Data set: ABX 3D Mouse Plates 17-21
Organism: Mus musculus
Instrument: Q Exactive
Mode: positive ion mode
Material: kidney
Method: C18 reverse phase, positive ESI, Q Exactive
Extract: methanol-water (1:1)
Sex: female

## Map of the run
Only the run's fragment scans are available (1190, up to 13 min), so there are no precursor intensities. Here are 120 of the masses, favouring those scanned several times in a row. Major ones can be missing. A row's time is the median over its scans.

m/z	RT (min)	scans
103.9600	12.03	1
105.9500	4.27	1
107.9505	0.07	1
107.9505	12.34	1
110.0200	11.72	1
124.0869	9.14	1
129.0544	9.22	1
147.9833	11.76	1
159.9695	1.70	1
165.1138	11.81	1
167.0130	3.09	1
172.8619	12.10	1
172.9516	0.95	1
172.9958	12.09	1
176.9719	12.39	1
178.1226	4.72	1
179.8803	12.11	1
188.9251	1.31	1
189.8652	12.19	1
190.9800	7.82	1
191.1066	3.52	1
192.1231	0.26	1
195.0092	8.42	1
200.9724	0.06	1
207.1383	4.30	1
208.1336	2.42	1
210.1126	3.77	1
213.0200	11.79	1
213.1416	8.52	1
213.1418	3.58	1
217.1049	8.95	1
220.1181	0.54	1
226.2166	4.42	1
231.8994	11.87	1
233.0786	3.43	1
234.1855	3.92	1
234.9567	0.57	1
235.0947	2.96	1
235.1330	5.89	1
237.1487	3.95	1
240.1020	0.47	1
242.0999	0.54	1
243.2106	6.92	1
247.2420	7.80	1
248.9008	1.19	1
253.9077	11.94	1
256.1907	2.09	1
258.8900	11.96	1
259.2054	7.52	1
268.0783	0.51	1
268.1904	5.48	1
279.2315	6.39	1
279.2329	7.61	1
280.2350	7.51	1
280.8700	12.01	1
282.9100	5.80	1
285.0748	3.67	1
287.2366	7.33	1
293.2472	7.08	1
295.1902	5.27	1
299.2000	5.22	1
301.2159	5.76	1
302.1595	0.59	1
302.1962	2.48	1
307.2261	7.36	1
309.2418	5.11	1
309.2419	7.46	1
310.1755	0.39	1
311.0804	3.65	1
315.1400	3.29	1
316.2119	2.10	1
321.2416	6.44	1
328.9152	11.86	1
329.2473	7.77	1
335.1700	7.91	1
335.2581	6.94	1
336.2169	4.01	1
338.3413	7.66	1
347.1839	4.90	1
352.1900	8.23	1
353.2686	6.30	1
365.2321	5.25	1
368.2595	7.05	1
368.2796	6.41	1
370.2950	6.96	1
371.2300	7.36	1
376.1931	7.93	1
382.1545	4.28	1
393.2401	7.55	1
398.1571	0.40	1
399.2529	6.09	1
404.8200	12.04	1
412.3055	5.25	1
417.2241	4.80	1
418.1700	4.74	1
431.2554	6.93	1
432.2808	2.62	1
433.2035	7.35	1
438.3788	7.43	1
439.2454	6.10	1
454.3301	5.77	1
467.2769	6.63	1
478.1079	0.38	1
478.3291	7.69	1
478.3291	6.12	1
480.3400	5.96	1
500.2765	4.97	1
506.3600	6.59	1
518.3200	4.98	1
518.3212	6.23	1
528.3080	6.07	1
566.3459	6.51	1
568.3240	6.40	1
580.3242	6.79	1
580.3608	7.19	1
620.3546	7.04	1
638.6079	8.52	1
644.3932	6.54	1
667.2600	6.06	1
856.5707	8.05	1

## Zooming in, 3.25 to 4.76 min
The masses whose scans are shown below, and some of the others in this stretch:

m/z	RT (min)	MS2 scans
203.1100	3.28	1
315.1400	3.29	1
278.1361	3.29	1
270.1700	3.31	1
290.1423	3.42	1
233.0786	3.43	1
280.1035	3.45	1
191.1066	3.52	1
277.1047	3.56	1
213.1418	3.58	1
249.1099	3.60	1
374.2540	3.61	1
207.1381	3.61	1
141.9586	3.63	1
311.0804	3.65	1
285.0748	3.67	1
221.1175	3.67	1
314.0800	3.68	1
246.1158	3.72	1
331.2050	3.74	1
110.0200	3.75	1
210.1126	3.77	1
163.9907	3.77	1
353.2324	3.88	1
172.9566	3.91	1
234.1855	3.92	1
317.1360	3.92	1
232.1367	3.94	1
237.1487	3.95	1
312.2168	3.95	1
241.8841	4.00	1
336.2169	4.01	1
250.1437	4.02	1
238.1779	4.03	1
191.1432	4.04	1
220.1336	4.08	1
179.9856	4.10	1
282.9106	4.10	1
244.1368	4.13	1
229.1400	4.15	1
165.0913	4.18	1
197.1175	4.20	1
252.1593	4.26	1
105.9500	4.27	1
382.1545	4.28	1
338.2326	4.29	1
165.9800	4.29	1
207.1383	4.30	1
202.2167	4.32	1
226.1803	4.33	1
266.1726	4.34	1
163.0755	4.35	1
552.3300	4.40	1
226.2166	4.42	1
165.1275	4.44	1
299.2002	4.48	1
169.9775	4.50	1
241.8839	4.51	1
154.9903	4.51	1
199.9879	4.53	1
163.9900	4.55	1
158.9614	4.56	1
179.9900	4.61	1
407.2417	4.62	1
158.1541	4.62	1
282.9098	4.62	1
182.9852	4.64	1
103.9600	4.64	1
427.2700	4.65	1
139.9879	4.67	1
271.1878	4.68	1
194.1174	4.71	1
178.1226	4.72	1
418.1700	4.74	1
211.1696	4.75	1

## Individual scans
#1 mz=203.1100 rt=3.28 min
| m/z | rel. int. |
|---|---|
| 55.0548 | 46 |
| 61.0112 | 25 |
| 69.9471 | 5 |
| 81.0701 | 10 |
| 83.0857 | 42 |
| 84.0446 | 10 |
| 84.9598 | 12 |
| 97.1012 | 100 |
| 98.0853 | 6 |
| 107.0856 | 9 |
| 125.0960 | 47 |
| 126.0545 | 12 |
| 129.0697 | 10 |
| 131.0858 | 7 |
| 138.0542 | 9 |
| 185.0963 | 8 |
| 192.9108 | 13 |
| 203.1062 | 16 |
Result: Ion formula C10H19O2S+; adduct and structure open.
Peak assignments: m/z 55.0548 C4H7+; m/z 61.0112 C2H5S+; m/z 81.0701 C6H9+; m/z 83.0857 C6H11+; m/z 97.1012 C7H13+; m/z 107.0856 C8H11+; m/z 125.0960 C8H13O+ loss of C2H6OS; m/z 131.0858 C10H11+

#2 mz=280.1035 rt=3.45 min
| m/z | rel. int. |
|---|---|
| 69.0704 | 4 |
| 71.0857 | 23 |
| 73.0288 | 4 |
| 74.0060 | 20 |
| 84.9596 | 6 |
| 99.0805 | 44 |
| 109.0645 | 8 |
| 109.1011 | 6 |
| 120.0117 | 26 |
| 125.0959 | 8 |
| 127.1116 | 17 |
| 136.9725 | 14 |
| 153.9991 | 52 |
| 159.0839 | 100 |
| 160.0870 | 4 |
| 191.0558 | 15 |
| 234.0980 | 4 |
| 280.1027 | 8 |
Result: Ion C11H22NO3S2+, likely [M+H]+ of C11H21NO3S2; structure open. Likely class: Carboxylic acids and derivatives.
Peak assignments: m/z 71.0857 C5H11+; m/z 74.0060 C2H4NS+; m/z 99.0805 C6H11O+; m/z 109.0645 C7H9O+; m/z 109.1011 C8H13+; m/z 120.0117 C3H6NO2S+; m/z 125.0959 C8H13O+; m/z 127.1116 C8H15O+; m/z 136.9725 C3H5O2S2+; m/z 153.9991 C3H8NO2S2+; m/z 159.0839 C8H15OS+; m/z 191.0558 C8H15OS2+ loss of C3H7NO2; m/z 234.0980 C10H20NOS2+ loss of CH2O2; m/z 280.1027 C11H22NO3S2+ (precursor)
Ranked candidates for C11H21NO3S2 [M+H]+: CCCCCC(=O)CCSSCC(N)C(=O)O (in silico): 0.22; none of these: 0.78

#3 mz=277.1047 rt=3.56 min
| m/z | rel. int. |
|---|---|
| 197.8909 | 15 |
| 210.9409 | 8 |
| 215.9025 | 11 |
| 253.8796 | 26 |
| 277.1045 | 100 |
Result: Ion formula probably C13H18NaO5+. This ion alone may not settle the call.

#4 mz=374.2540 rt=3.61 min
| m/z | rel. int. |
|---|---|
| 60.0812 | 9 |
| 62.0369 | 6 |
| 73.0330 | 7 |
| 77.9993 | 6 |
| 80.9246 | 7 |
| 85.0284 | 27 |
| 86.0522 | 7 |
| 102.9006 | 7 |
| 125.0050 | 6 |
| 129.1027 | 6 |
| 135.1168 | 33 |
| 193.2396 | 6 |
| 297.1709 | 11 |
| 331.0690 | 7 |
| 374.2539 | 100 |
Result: acylcarnitine; CAR 12:1;O2; C19H35NO6; [M+H]+.
Peak assignments: m/z 60.0812 C3H10N+; m/z 85.0284 C4H5O2+; m/z 135.1168 C10H15+; m/z 297.1709 C16H25O5+; m/z 374.2539 C19H36NO6+ (precursor)

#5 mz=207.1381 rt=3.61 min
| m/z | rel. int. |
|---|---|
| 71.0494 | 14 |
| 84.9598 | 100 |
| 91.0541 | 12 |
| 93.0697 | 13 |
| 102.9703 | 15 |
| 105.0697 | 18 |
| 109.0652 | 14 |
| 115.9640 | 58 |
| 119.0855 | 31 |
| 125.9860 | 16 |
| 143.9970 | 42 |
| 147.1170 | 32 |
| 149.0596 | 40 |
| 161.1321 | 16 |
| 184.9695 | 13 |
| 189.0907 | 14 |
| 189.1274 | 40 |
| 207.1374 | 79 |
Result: Ion formula probably C13H19O2+. This ion alone may not settle the call.

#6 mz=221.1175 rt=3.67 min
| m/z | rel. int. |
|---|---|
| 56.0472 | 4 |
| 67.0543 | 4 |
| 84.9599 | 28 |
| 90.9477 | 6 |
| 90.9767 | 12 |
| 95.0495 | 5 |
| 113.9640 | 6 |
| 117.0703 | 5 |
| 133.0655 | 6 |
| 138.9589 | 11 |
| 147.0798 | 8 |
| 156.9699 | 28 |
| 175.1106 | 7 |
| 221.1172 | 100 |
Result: Ion formula probably C13H17O3+. The call may need more than this one scan.

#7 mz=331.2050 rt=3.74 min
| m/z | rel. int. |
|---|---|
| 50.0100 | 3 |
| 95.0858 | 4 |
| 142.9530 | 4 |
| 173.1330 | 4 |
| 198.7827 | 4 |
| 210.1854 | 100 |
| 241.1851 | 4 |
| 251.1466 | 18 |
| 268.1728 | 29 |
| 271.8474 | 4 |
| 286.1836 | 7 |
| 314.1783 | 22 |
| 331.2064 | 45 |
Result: Ion formula C16H31N2O3S+; adduct and structure open.
Peak assignments: m/z 95.0858 C7H11+; m/z 173.1330 C13H17+; m/z 210.1854 C13H24NO+; m/z 251.1466 C15H23OS+; m/z 268.1728 C15H26NOS+ loss of CH5NO2; m/z 286.1836 C15H28NO2S+ loss of CH3NO; m/z 314.1783 C16H28NO3S+ loss of NH3; m/z 331.2064 C16H31N2O3S+ (precursor)

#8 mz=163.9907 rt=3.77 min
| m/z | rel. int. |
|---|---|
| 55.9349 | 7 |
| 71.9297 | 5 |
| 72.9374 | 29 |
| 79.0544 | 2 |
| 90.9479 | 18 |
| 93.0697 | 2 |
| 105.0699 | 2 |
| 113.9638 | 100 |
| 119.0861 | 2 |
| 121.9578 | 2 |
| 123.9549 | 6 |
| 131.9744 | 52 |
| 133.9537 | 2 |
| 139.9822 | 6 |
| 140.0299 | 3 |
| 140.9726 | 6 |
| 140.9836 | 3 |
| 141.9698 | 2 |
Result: Likely inorganic or metal-containing ion.

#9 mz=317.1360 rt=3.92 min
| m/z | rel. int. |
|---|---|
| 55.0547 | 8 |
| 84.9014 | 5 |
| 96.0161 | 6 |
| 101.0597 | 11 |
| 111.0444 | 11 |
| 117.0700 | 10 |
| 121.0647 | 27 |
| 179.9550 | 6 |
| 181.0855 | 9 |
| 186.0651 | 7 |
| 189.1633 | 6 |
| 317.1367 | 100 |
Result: Small ions: 121.0647 C8H9O+, 117.0700 C9H9+, 111.0444 C6H7O2+, 101.0597 C5H9O2+, 55.0547 C4H7+. Tentative formulas, best first: C11H26O8P+, score 0.41; C16H22NaO5+, score 0.12. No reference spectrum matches.

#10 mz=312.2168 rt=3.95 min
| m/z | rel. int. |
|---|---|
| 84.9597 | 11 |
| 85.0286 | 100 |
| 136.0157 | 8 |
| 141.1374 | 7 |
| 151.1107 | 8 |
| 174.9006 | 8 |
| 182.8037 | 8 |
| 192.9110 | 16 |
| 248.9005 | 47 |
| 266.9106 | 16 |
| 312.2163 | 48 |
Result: Ion formula C17H30NO4+; adduct and structure open. Likely class: Fatty Acyls. A better scan would help confirm this.
Peak assignments: m/z 85.0286 C4H5O2+; m/z 312.2163 C17H30NO4+ (precursor)

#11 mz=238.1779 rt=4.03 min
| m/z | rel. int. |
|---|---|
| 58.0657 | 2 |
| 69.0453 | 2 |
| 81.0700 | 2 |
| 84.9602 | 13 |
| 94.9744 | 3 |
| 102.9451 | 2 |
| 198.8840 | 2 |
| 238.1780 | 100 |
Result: Small ions: 58.0657 C3H8N+. No confident formula. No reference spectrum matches.

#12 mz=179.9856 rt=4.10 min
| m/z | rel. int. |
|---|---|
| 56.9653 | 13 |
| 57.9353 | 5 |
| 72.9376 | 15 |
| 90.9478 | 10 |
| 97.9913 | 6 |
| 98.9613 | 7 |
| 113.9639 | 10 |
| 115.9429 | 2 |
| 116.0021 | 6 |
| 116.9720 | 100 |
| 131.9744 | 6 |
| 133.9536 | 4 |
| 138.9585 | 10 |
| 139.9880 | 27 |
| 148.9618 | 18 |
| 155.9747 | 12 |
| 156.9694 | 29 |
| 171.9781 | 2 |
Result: Reads as iron adduct ion (FeC5H6N3O+).

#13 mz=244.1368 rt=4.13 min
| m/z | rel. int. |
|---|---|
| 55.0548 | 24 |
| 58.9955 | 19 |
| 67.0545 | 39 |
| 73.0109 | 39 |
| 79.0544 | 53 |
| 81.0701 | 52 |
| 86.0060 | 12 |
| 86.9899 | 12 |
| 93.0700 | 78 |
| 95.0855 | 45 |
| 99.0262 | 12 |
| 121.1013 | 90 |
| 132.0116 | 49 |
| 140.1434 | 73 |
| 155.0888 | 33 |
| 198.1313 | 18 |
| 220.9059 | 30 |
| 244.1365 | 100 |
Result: Ion C12H22NO2S+, likely [M+H]+ of C12H21NO2S; structure open. Likely class: Carboxylic acids and derivatives.
Peak assignments: m/z 55.0548 C4H7+; m/z 58.9955 C2H3S+; m/z 67.0545 C5H7+; m/z 73.0109 C3H5S+; m/z 79.0544 C6H7+; m/z 81.0701 C6H9+; m/z 86.0060 C3H4NS+; m/z 86.9899 C3H3OS+; m/z 93.0700 C7H9+; m/z 95.0855 C7H11+; m/z 99.0262 C5H7S+; m/z 121.1013 C9H13+; m/z 132.0116 C4H6NO2S+; m/z 140.1434 C9H18N+; m/z 155.0888 C9H15S+ loss of C3H7NO2; m/z 198.1313 C11H20NS+ loss of CH2O2; m/z 244.1365 C12H22NO2S+ (precursor)
Ranked candidates for C12H21NO2S [M+H]+: CCCCCC=CCC1NC(C(=O)O)CS1 (in silico): 0.17; CC(C)=CCCC(C)C1NC(C(=O)O)CS1: 0.04; none of these: 0.79

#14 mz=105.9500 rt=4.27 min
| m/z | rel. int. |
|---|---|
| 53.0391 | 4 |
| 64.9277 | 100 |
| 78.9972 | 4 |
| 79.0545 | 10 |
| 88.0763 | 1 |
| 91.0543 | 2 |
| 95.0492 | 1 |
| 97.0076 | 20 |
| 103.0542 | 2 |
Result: Likely inorganic or metal-containing ion.

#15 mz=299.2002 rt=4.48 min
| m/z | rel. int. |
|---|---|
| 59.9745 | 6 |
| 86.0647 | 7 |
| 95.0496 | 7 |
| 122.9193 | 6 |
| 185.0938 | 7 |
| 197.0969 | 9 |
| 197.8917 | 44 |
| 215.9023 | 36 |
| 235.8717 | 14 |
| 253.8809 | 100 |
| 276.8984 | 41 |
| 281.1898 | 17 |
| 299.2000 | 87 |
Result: Ion formula C20H27O2+; adduct and structure open. A better scan would help confirm this. Some main peaks are unassigned, so the spectrum may be mixed.

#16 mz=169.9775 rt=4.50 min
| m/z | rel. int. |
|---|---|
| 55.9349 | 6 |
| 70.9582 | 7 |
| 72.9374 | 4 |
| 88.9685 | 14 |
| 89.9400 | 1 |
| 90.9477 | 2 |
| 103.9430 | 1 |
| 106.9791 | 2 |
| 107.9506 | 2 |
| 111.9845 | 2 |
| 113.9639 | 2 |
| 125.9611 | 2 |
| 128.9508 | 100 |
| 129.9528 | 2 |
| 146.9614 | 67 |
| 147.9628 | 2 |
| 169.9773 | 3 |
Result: Likely inorganic or metal-containing ion.

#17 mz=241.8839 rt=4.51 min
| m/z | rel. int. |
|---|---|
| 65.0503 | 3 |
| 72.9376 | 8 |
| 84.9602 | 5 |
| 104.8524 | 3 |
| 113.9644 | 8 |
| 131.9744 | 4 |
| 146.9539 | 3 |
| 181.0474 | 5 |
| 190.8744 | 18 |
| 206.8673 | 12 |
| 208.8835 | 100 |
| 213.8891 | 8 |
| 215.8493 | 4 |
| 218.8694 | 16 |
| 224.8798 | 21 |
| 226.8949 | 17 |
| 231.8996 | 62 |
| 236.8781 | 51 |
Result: Likely inorganic or metal-containing ion.

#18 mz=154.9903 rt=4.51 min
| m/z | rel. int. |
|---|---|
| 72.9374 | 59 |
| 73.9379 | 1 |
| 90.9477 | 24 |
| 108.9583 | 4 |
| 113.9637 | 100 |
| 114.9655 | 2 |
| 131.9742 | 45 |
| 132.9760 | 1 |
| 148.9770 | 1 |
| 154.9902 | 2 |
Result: Likely inorganic or metal-containing ion.

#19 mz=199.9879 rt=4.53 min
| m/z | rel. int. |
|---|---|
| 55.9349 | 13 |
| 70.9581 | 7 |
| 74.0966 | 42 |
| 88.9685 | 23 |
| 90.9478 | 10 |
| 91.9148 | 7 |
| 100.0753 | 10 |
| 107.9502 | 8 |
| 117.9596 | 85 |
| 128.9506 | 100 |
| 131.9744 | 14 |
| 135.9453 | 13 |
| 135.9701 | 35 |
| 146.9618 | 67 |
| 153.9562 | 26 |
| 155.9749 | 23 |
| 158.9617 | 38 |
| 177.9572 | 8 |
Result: Likely inorganic or metal-containing ion.

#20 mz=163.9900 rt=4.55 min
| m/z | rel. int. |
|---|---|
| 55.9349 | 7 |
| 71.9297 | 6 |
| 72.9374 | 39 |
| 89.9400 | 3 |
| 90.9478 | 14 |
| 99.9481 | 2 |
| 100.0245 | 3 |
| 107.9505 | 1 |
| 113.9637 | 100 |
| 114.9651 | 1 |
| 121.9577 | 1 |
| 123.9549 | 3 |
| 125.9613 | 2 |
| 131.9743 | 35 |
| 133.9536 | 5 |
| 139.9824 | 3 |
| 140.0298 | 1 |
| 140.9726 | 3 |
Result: Likely inorganic or metal-containing ion.

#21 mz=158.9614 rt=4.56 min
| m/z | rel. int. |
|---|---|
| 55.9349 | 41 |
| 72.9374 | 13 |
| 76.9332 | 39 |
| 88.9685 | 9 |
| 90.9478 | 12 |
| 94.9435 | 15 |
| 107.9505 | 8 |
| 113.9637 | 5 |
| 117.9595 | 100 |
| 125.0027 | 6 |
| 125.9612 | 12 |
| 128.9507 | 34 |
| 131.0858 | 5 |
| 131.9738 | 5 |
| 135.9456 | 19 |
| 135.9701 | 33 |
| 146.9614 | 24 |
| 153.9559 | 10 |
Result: Likely salt cluster ion.

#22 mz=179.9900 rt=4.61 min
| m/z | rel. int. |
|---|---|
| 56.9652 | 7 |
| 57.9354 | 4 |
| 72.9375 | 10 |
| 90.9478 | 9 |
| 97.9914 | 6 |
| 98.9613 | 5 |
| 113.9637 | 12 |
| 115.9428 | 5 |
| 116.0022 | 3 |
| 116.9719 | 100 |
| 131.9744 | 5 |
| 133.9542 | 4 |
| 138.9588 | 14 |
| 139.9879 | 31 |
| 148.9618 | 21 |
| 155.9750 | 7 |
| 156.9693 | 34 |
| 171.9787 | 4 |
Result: Likely inorganic or metal-containing ion.

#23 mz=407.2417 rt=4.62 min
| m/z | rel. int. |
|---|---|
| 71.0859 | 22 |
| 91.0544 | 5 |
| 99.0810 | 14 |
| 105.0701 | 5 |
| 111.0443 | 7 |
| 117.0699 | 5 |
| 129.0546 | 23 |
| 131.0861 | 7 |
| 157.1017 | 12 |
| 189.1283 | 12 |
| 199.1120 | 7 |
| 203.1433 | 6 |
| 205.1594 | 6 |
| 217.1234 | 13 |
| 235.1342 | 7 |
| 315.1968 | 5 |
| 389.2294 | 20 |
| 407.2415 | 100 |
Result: Ion formula probably C21H36NaO6+. A better scan would help confirm this.
Peak assignments: m/z 71.0859 C5H11+; m/z 91.0544 C7H7+; m/z 99.0810 C6H11O+; m/z 105.0701 C8H9+; m/z 111.0443 C6H7O2+; m/z 117.0699 C9H9+; m/z 129.0546 C6H9O3+; m/z 131.0861 C10H11+; m/z 157.1017 C12H13+; m/z 189.1283 C13H17O+; m/z 199.1120 C14H15O+; m/z 203.1433 C14H19O+; m/z 205.1594 C14H21O+; m/z 315.1968 C20H27O3+; m/z 389.2294 C21H34NaO5+ loss of H2O; m/z 407.2415 C21H36NaO6+ (precursor)

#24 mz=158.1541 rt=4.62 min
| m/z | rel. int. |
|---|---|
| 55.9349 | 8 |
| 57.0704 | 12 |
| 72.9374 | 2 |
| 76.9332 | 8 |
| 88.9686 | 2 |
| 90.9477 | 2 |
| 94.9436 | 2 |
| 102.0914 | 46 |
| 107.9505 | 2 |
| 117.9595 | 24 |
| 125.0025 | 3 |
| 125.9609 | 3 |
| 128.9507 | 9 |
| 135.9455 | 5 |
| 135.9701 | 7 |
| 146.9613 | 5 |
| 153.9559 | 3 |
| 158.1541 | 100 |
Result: Ion C9H20NO+, likely [M+H]+ of C9H19NO; structure open.

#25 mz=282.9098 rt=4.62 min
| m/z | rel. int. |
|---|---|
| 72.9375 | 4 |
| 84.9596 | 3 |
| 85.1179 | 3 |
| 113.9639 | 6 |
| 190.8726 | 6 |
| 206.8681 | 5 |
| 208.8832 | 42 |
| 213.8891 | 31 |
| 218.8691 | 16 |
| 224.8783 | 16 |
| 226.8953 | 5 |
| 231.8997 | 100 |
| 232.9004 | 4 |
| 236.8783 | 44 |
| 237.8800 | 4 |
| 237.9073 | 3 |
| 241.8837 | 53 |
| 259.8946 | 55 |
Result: Likely inorganic or metal-containing ion.

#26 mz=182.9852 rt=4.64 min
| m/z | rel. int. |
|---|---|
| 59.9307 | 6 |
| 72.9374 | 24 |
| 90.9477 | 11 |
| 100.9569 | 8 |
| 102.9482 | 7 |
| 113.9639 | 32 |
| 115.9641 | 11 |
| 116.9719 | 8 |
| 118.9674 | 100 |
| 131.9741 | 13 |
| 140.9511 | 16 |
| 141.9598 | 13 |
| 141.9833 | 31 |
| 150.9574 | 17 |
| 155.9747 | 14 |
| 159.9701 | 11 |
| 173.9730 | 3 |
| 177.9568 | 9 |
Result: Likely inorganic or metal-containing ion.

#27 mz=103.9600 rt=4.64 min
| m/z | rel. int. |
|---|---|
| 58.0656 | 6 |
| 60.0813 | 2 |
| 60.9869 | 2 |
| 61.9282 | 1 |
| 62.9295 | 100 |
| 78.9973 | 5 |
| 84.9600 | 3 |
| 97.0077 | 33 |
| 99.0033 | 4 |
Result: Likely inorganic or metal-containing ion.

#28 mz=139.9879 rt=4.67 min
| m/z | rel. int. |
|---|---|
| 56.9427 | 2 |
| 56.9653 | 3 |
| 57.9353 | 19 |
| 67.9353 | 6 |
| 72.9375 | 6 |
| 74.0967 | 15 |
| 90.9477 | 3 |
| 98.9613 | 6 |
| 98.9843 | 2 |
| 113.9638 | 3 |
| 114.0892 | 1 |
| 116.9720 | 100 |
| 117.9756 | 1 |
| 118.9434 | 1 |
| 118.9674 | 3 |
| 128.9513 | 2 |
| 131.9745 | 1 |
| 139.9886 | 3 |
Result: Likely inorganic or metal-containing ion.

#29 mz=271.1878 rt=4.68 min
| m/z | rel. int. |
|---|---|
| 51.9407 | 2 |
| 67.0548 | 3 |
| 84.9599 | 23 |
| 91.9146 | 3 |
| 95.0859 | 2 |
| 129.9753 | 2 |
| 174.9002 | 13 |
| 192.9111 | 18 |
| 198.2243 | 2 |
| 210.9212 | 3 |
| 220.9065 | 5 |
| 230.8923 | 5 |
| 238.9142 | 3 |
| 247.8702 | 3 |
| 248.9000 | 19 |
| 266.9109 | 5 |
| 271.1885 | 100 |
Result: Likely inorganic or metal-containing ion.

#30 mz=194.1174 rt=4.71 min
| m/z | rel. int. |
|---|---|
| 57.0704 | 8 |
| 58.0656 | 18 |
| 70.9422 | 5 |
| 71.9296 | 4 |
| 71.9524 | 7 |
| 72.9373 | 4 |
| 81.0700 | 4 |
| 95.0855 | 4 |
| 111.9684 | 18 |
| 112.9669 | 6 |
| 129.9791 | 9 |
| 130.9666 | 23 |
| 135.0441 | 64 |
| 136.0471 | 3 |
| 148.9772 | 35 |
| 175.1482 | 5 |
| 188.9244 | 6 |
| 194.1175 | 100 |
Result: Tentatively (4-carboxyphenyl)methyl-trimethylazanium, C[N+](C)(C)Cc1ccc(C(=O)O)cc1 (C11H16NO2, [M]+).

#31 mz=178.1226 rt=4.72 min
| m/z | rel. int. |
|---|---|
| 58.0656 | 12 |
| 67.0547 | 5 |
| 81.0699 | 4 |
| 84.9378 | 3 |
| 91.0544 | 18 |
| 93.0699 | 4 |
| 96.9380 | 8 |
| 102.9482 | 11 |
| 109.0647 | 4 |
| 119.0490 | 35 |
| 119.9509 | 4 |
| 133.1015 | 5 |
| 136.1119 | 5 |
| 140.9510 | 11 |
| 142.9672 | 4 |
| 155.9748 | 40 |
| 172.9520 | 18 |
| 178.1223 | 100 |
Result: Ion formula C11H16NO+; adduct and structure open. Possibly formed in the source.

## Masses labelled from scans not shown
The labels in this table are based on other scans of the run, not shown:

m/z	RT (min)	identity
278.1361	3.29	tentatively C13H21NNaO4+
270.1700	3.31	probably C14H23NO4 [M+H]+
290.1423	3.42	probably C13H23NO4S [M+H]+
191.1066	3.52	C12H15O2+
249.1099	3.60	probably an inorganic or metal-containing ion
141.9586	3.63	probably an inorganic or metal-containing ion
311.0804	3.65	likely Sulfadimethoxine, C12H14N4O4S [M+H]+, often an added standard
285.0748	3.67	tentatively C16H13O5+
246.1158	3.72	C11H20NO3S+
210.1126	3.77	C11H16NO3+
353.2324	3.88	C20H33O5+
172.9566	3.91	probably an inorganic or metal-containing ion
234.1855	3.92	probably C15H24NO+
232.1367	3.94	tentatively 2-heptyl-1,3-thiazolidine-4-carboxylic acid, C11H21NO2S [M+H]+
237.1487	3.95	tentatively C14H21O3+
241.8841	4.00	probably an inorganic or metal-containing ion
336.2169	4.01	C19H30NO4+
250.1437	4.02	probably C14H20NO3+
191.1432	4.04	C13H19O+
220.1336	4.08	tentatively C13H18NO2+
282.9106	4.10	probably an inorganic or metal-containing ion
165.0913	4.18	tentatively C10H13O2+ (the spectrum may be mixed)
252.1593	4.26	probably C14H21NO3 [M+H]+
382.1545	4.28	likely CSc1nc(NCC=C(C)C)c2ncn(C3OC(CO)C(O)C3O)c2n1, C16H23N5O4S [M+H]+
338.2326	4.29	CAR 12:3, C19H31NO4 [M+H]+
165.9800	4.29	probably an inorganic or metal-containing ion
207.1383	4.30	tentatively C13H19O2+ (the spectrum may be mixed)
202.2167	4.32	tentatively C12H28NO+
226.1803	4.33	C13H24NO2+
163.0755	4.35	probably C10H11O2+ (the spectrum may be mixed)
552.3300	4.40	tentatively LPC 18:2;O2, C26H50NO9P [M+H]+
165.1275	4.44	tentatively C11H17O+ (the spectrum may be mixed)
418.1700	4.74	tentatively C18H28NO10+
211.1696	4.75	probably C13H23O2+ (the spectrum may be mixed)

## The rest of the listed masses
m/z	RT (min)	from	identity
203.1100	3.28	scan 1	C10H19O2S+
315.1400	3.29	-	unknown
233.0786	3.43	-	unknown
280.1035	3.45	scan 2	probably C11H21NO3S2 [M+H]+
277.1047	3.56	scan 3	tentatively C13H18NaO5+
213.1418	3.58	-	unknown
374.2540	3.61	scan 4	CAR 12:1;O2, C19H35NO6 [M+H]+
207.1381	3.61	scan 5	tentatively C13H19O2+
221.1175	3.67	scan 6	tentatively C13H17O3+
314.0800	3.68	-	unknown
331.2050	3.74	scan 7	C16H31N2O3S+
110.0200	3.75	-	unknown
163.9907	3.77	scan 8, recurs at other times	probably an inorganic or metal-containing ion (perhaps background, or a peak's tail)
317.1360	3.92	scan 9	unknown
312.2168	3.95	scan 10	probably C17H30NO4+
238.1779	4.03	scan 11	unknown
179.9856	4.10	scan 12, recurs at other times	probably an iron adduct ion (perhaps background, or a peak's tail)
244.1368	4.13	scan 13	probably C12H21NO2S [M+H]+
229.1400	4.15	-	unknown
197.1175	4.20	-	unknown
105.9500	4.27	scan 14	probably an inorganic or metal-containing ion
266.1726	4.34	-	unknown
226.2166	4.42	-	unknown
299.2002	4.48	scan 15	probably C20H27O2+ (the spectrum may be mixed)
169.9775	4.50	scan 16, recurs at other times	probably an inorganic or metal-containing ion (perhaps background, or a peak's tail)
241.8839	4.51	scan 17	probably an inorganic or metal-containing ion
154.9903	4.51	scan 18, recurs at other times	probably an inorganic or metal-containing ion (perhaps background, or a peak's tail)
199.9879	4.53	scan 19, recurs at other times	probably an inorganic or metal-containing ion (perhaps background, or a peak's tail)
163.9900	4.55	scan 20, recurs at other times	probably an inorganic or metal-containing ion (perhaps background, or a peak's tail)
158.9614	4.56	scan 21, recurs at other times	probably a salt cluster ion (perhaps background, or a peak's tail)
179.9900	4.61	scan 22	probably an inorganic or metal-containing ion
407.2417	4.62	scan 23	tentatively C21H36NaO6+
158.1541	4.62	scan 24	probably C9H19NO [M+H]+
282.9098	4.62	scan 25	probably an inorganic or metal-containing ion
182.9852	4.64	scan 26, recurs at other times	probably an inorganic or metal-containing ion (perhaps background, or a peak's tail)
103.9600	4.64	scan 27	probably an inorganic or metal-containing ion
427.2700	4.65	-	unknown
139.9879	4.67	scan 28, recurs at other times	probably an inorganic or metal-containing ion (perhaps background, or a peak's tail)
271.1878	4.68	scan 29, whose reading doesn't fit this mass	unknown
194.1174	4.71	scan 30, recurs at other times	tentatively (4-carboxyphenyl)methyl-trimethylazanium, C11H16NO2 [M]+, usually a lab contaminant (perhaps background, or a peak's tail)
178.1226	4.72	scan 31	probably C11H16NO+